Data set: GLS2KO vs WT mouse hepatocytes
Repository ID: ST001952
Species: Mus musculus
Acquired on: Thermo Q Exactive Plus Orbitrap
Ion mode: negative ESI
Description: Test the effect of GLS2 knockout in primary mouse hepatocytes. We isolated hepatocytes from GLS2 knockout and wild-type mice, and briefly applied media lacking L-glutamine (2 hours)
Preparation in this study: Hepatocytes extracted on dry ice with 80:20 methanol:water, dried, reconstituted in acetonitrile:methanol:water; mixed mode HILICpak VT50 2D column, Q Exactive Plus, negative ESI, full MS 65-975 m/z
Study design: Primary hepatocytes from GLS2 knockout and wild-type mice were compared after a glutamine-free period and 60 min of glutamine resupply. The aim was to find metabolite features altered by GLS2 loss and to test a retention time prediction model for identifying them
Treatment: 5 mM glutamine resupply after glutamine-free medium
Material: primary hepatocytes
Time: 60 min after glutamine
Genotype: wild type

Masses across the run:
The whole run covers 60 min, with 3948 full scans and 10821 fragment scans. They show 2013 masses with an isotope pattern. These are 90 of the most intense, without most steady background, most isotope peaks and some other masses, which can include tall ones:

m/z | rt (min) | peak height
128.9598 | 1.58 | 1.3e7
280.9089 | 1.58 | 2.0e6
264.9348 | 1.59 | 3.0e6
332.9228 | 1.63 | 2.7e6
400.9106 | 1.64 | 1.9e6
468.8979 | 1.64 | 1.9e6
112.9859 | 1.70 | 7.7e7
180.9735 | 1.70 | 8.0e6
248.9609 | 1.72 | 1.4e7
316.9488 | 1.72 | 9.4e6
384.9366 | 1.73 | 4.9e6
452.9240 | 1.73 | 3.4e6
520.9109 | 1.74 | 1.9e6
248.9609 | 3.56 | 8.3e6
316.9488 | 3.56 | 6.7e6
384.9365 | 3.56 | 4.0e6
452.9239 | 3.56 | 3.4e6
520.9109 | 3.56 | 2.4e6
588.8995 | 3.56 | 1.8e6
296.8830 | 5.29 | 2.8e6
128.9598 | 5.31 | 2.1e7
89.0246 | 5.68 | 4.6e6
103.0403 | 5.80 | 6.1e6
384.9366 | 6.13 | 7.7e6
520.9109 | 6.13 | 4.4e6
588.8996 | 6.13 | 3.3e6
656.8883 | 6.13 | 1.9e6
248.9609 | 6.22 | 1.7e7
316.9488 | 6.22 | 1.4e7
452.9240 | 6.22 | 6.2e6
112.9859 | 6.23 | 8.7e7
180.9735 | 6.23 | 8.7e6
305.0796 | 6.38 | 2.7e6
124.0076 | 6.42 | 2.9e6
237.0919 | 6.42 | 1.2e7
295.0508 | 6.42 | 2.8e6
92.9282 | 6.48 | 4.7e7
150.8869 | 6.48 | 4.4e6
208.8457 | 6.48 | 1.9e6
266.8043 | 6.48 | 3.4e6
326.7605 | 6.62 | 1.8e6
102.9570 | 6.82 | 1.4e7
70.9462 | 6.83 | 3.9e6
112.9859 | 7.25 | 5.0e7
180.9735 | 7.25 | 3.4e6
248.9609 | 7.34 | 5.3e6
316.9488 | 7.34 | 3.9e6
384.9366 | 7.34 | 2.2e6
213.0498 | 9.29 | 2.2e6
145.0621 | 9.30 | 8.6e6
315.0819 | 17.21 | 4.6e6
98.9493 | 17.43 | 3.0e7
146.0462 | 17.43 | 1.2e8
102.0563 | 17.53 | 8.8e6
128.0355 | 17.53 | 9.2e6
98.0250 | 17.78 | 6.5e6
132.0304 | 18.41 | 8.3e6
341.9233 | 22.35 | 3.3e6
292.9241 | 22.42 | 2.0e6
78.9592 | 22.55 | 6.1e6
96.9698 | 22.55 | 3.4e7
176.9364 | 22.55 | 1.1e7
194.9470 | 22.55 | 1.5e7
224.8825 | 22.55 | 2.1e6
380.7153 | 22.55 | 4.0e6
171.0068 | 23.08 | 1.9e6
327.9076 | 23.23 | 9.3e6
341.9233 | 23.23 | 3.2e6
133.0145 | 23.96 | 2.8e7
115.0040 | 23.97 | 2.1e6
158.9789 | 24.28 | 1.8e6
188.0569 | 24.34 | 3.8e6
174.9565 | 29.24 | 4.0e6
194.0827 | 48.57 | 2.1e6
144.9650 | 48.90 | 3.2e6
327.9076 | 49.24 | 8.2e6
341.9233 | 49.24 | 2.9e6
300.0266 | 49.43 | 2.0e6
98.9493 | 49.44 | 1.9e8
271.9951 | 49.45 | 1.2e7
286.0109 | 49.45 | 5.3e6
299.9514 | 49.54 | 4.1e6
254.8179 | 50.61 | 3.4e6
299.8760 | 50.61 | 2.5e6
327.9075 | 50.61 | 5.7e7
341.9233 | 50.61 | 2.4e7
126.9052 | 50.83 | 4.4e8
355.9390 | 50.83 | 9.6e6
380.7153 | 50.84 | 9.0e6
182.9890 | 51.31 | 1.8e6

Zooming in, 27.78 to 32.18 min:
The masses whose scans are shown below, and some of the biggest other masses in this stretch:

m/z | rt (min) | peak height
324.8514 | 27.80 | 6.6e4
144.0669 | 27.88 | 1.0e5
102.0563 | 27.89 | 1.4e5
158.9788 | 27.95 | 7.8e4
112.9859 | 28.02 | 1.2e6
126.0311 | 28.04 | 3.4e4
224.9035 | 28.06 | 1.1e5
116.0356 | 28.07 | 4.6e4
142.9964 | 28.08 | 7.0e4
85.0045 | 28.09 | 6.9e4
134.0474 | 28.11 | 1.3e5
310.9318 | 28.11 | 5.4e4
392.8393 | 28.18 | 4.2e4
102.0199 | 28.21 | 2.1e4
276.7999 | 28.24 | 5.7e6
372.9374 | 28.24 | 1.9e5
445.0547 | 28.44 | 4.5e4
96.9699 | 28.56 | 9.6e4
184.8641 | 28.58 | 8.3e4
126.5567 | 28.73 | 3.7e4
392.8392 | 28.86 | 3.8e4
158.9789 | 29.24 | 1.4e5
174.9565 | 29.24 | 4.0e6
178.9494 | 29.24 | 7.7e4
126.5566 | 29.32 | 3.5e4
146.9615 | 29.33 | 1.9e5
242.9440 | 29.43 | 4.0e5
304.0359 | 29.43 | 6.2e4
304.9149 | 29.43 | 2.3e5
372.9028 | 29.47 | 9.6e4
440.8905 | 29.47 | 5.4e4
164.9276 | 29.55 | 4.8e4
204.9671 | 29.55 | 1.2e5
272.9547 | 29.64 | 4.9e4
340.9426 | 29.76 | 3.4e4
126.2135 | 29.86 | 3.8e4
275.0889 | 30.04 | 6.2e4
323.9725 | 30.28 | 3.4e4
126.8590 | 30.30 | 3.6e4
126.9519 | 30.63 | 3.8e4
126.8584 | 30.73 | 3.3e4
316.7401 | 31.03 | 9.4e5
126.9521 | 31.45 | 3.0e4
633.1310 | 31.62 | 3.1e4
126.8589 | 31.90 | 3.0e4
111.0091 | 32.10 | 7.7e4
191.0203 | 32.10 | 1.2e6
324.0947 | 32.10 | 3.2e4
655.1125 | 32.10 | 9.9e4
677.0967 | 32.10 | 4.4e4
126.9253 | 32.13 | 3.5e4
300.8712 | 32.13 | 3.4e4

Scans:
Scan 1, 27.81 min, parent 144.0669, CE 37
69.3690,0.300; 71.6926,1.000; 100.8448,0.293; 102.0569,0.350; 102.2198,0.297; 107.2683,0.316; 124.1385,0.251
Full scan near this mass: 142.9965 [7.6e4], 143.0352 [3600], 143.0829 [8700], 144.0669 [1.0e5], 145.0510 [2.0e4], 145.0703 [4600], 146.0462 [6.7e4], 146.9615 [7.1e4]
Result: The ion is C6H10NO3-. This scan alone may not settle the call. Some main peaks are unassigned, so the spectrum may be mixed.

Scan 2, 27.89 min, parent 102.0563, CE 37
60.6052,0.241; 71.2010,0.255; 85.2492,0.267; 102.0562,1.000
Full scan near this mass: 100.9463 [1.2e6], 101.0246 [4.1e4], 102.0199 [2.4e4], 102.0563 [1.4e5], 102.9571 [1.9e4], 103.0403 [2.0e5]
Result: Best ion formula, uncertain: C4H8NO2-. Possibly formed in the source.

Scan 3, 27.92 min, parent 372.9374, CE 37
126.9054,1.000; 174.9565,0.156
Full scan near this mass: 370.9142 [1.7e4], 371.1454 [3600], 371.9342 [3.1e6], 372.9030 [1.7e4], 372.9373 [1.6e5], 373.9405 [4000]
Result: Likely inorganic or metal-containing ion. Confidence 0.80.

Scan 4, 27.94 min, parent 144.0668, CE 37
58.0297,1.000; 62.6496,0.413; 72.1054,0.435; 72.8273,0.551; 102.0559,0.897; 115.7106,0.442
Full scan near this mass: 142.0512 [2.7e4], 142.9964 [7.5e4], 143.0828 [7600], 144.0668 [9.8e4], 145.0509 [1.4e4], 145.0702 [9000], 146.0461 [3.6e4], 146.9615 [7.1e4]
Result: C6H10NO3-; most likely C6H11NO3 as [M-H]-. No structure assigned. Confidence 1.00. Class: Carboxylic acids and derivatives.
Annotated peaks:
- 102.0559 = C4H8NO2- loss of C2H2O
- 58.0297 = C2H4NO- loss of C4H6O2
Ranked candidates for C6H11NO3 [M-H]-:
- 4-acetamidobutanoate, CC(=O)NCCCC(=O)O, p=0.34
- 3-acetamidobutanoic acid, CC(=O)NC(C)CC(=O)O, p=0.07
- not listed, p=0.59

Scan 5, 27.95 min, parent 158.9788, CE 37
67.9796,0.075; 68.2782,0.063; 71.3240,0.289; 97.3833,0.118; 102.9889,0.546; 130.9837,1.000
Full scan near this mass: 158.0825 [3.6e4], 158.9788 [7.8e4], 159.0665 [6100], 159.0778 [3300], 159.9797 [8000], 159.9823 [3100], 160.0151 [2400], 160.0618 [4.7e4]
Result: Probably not a sample metabolite as such: magnesium adduct ion, MgC3H3O6-. This scan alone may not settle the call. Confidence 0.84.

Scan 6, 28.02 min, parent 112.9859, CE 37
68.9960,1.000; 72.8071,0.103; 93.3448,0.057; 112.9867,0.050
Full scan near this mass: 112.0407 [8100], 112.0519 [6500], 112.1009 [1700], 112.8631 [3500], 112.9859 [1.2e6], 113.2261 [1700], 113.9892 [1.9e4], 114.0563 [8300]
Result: C2F3O2-; most likely C2HF3O2 as [M-H]-. No structure assigned. Confidence 0.92. Class: Carboxylic acids and derivatives. This scan alone may not settle the call.
Annotated peaks:
- 112.9867 = precursor
- 68.9960 = CF3- loss of CO2
Ranked candidates for C2HF3O2 [M-H]-:
- Trifluoroacetic acid, O=C(O)C(F)(F)F, p=0.45
- 2,2-difluoro-2-hydroxyacetyl fluoride, O=C(F)C(O)(F)F, p=0.10
- 3,3,4-trifluorodioxetane, FC1OOC1(F)F, p=0.04
- not listed, p=0.41

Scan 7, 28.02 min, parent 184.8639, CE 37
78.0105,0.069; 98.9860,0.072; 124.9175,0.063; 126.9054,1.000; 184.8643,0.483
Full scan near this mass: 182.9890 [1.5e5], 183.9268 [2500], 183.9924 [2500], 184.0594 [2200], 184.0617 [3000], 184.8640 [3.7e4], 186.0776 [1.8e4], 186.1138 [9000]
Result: Likely inorganic or metal-containing ion. Confidence 0.65.

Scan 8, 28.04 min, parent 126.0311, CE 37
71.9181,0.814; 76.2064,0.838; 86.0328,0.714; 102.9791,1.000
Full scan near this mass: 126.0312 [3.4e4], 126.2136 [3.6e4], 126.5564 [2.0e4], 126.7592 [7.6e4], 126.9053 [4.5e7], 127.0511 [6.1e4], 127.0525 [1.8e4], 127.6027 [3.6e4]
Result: Best ion formula, uncertain: C4H4N3O2-. Some main peaks are unassigned, so the spectrum may be mixed. The spectrum may be mixed.

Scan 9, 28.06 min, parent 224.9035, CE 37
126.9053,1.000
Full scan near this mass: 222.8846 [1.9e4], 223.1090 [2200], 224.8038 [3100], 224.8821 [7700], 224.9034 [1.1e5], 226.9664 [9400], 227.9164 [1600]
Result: Likely inorganic or metal-containing ion. Confidence 0.65.

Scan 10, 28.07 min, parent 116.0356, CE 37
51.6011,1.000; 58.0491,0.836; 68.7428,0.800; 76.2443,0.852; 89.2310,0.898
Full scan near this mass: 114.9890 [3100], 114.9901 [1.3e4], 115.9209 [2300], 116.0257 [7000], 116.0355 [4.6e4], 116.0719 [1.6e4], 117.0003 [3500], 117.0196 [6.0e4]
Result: Best ion formula, uncertain: C4H6NO3-. This scan alone may not settle the call. Some main peaks are unassigned, so the spectrum may be mixed.

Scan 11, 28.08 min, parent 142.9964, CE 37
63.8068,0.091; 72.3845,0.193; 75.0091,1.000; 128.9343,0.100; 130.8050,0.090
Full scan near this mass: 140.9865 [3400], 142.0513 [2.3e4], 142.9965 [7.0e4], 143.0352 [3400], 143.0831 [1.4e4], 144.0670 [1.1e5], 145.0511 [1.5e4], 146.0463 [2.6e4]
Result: Best ion formula, uncertain: C3H4NaO5-. This ion alone may not settle the call. Confidence 0.54.
Annotated peaks:
- 75.0091 = C2H3O3- loss of CHNaO2

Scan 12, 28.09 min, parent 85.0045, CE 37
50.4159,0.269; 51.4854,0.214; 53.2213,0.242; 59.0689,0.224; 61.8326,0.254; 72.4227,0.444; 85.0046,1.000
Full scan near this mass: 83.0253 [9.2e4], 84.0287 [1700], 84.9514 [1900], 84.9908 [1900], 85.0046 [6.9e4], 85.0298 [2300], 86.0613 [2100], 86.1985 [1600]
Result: The ion is C2HN2O2-. This scan alone may not settle the call. Some main peaks are unassigned, so the spectrum may be mixed.

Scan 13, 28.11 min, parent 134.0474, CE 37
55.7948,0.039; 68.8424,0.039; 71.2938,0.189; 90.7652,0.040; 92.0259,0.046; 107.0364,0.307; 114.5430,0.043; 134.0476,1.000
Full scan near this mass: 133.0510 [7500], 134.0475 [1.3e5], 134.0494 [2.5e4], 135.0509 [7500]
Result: Best structure, with high confidence: Adenine, Nc1nc[nH]c2ncnc1-2 (C5H5N5, [M-H]-). Confidence 0.95.
Annotated peaks:
- 134.0476 = precursor
- 107.0364 = C4H3N4- loss of HCN
- 92.0259 = C4H2N3- loss of CH2N2
Ranked candidates for C5H5N5 [M-H]-:
- Adenine, Nc1nc[nH]c2ncnc1-2, p=0.95
- not listed, p=0.05

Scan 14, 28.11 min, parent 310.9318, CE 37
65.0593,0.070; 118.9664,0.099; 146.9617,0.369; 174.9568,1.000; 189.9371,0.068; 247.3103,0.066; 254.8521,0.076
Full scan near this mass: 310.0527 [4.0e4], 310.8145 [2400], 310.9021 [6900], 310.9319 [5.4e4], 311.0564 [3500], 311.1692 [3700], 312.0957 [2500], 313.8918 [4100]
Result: Likely inorganic or metal-containing ion. Confidence 0.80.

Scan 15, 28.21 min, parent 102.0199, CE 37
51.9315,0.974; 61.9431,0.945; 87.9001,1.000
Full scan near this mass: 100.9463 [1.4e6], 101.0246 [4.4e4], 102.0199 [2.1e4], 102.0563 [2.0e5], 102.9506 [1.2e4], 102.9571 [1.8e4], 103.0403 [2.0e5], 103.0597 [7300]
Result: Best ion formula, uncertain: C3H4NO3-. Some main peaks are unassigned, so the spectrum may be mixed. The spectrum may be mixed.

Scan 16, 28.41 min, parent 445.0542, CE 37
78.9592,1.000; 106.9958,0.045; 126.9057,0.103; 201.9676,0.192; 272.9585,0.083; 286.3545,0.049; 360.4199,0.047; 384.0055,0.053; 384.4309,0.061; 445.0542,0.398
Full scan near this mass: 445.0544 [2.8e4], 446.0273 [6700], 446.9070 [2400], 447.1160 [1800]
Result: [M-H]- of C11H20N4O11P2, probably Cdp-ethanolamine, NCCOP(=O)(O)OP(=O)(O)OCC1OC(n2ccc(N)nc2=O)C(O)C1O. Confidence 0.77. Class: Pyrimidine nucleotides.
Annotated peaks:
- 445.0542 = precursor
- 272.9585 = C5H7O9P2-
- 78.9592 = O3P- metaphosphate
Ranked candidates for C11H20N4O11P2 [M-H]-:
- Cdp-ethanolamine, NCCOP(=O)(O)OP(=O)(O)OCC1OC(n2ccc(N)nc2=O)C(O)C1O, p=0.77
- not listed, p=0.23

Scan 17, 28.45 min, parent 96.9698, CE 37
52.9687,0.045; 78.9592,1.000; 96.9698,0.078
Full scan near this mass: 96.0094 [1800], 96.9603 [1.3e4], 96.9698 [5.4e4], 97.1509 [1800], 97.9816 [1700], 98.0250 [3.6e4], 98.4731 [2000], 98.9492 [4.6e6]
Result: The ion is H2O4P-. Possibly formed in the source. Confidence 0.95.
Annotated peaks:
- 96.9698 = precursor
- 78.9592 = O3P- loss of H2O

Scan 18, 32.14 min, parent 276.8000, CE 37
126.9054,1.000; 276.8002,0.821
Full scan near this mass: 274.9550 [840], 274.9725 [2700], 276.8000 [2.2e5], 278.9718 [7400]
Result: Likely inorganic or metal-containing ion. Confidence 0.65.

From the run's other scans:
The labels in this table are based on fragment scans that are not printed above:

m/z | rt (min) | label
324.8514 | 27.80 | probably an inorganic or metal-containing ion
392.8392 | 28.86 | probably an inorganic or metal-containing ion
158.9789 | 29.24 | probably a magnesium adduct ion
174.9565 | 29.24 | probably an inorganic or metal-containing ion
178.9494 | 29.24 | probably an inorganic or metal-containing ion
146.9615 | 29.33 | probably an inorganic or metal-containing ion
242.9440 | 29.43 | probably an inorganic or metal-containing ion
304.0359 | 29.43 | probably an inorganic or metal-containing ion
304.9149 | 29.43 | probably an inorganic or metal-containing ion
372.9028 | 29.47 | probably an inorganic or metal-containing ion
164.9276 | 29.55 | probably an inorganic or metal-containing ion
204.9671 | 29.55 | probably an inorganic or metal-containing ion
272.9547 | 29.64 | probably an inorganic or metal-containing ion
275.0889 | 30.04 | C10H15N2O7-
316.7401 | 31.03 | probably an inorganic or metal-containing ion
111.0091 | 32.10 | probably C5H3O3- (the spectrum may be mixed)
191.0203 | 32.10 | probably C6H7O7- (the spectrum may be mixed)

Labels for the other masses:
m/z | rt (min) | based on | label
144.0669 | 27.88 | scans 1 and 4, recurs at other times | probably C6H11NO3 [M-H]- (perhaps background, or a peak's tail)
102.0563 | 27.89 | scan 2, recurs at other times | tentatively C4H8NO2- (perhaps background, or a peak's tail)
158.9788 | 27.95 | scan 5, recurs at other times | probably a magnesium adduct ion (perhaps background, or a peak's tail)
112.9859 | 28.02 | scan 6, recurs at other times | probably C2HF3O2 [M-H]- (perhaps background, or a peak's tail)
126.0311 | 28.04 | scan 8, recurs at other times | tentatively C4H4N3O2- (the spectrum may be mixed) (perhaps background, or a peak's tail)
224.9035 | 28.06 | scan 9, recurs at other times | probably an inorganic or metal-containing ion (perhaps background, or a peak's tail)
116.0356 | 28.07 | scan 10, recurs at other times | tentatively C4H6NO3- (the spectrum may be mixed) (perhaps background, or a peak's tail)
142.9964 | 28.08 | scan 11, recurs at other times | tentatively C3H4NaO5- (perhaps background, or a peak's tail)
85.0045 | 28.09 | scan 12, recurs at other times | probably C2HN2O2- (the spectrum may be mixed) (perhaps background, or a peak's tail)
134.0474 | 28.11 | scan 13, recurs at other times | Adenine, C5H5N5 [M-H]- (perhaps background, or a peak's tail)
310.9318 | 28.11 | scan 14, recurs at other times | probably an inorganic or metal-containing ion (perhaps background, or a peak's tail)
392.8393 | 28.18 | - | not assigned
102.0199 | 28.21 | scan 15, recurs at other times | tentatively C3H4NO3- (the spectrum may be mixed) (perhaps background, or a peak's tail)
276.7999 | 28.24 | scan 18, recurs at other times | probably an inorganic or metal-containing ion (perhaps background, or a peak's tail)
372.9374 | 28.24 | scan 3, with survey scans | probably an isotope peak of 371.9341
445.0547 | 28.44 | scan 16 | likely Cdp-ethanolamine, C11H20N4O11P2 [M-H]-
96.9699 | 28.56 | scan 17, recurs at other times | probably H2O4P- (perhaps background, or a peak's tail)
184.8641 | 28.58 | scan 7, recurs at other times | probably an inorganic or metal-containing ion (perhaps background, or a peak's tail)
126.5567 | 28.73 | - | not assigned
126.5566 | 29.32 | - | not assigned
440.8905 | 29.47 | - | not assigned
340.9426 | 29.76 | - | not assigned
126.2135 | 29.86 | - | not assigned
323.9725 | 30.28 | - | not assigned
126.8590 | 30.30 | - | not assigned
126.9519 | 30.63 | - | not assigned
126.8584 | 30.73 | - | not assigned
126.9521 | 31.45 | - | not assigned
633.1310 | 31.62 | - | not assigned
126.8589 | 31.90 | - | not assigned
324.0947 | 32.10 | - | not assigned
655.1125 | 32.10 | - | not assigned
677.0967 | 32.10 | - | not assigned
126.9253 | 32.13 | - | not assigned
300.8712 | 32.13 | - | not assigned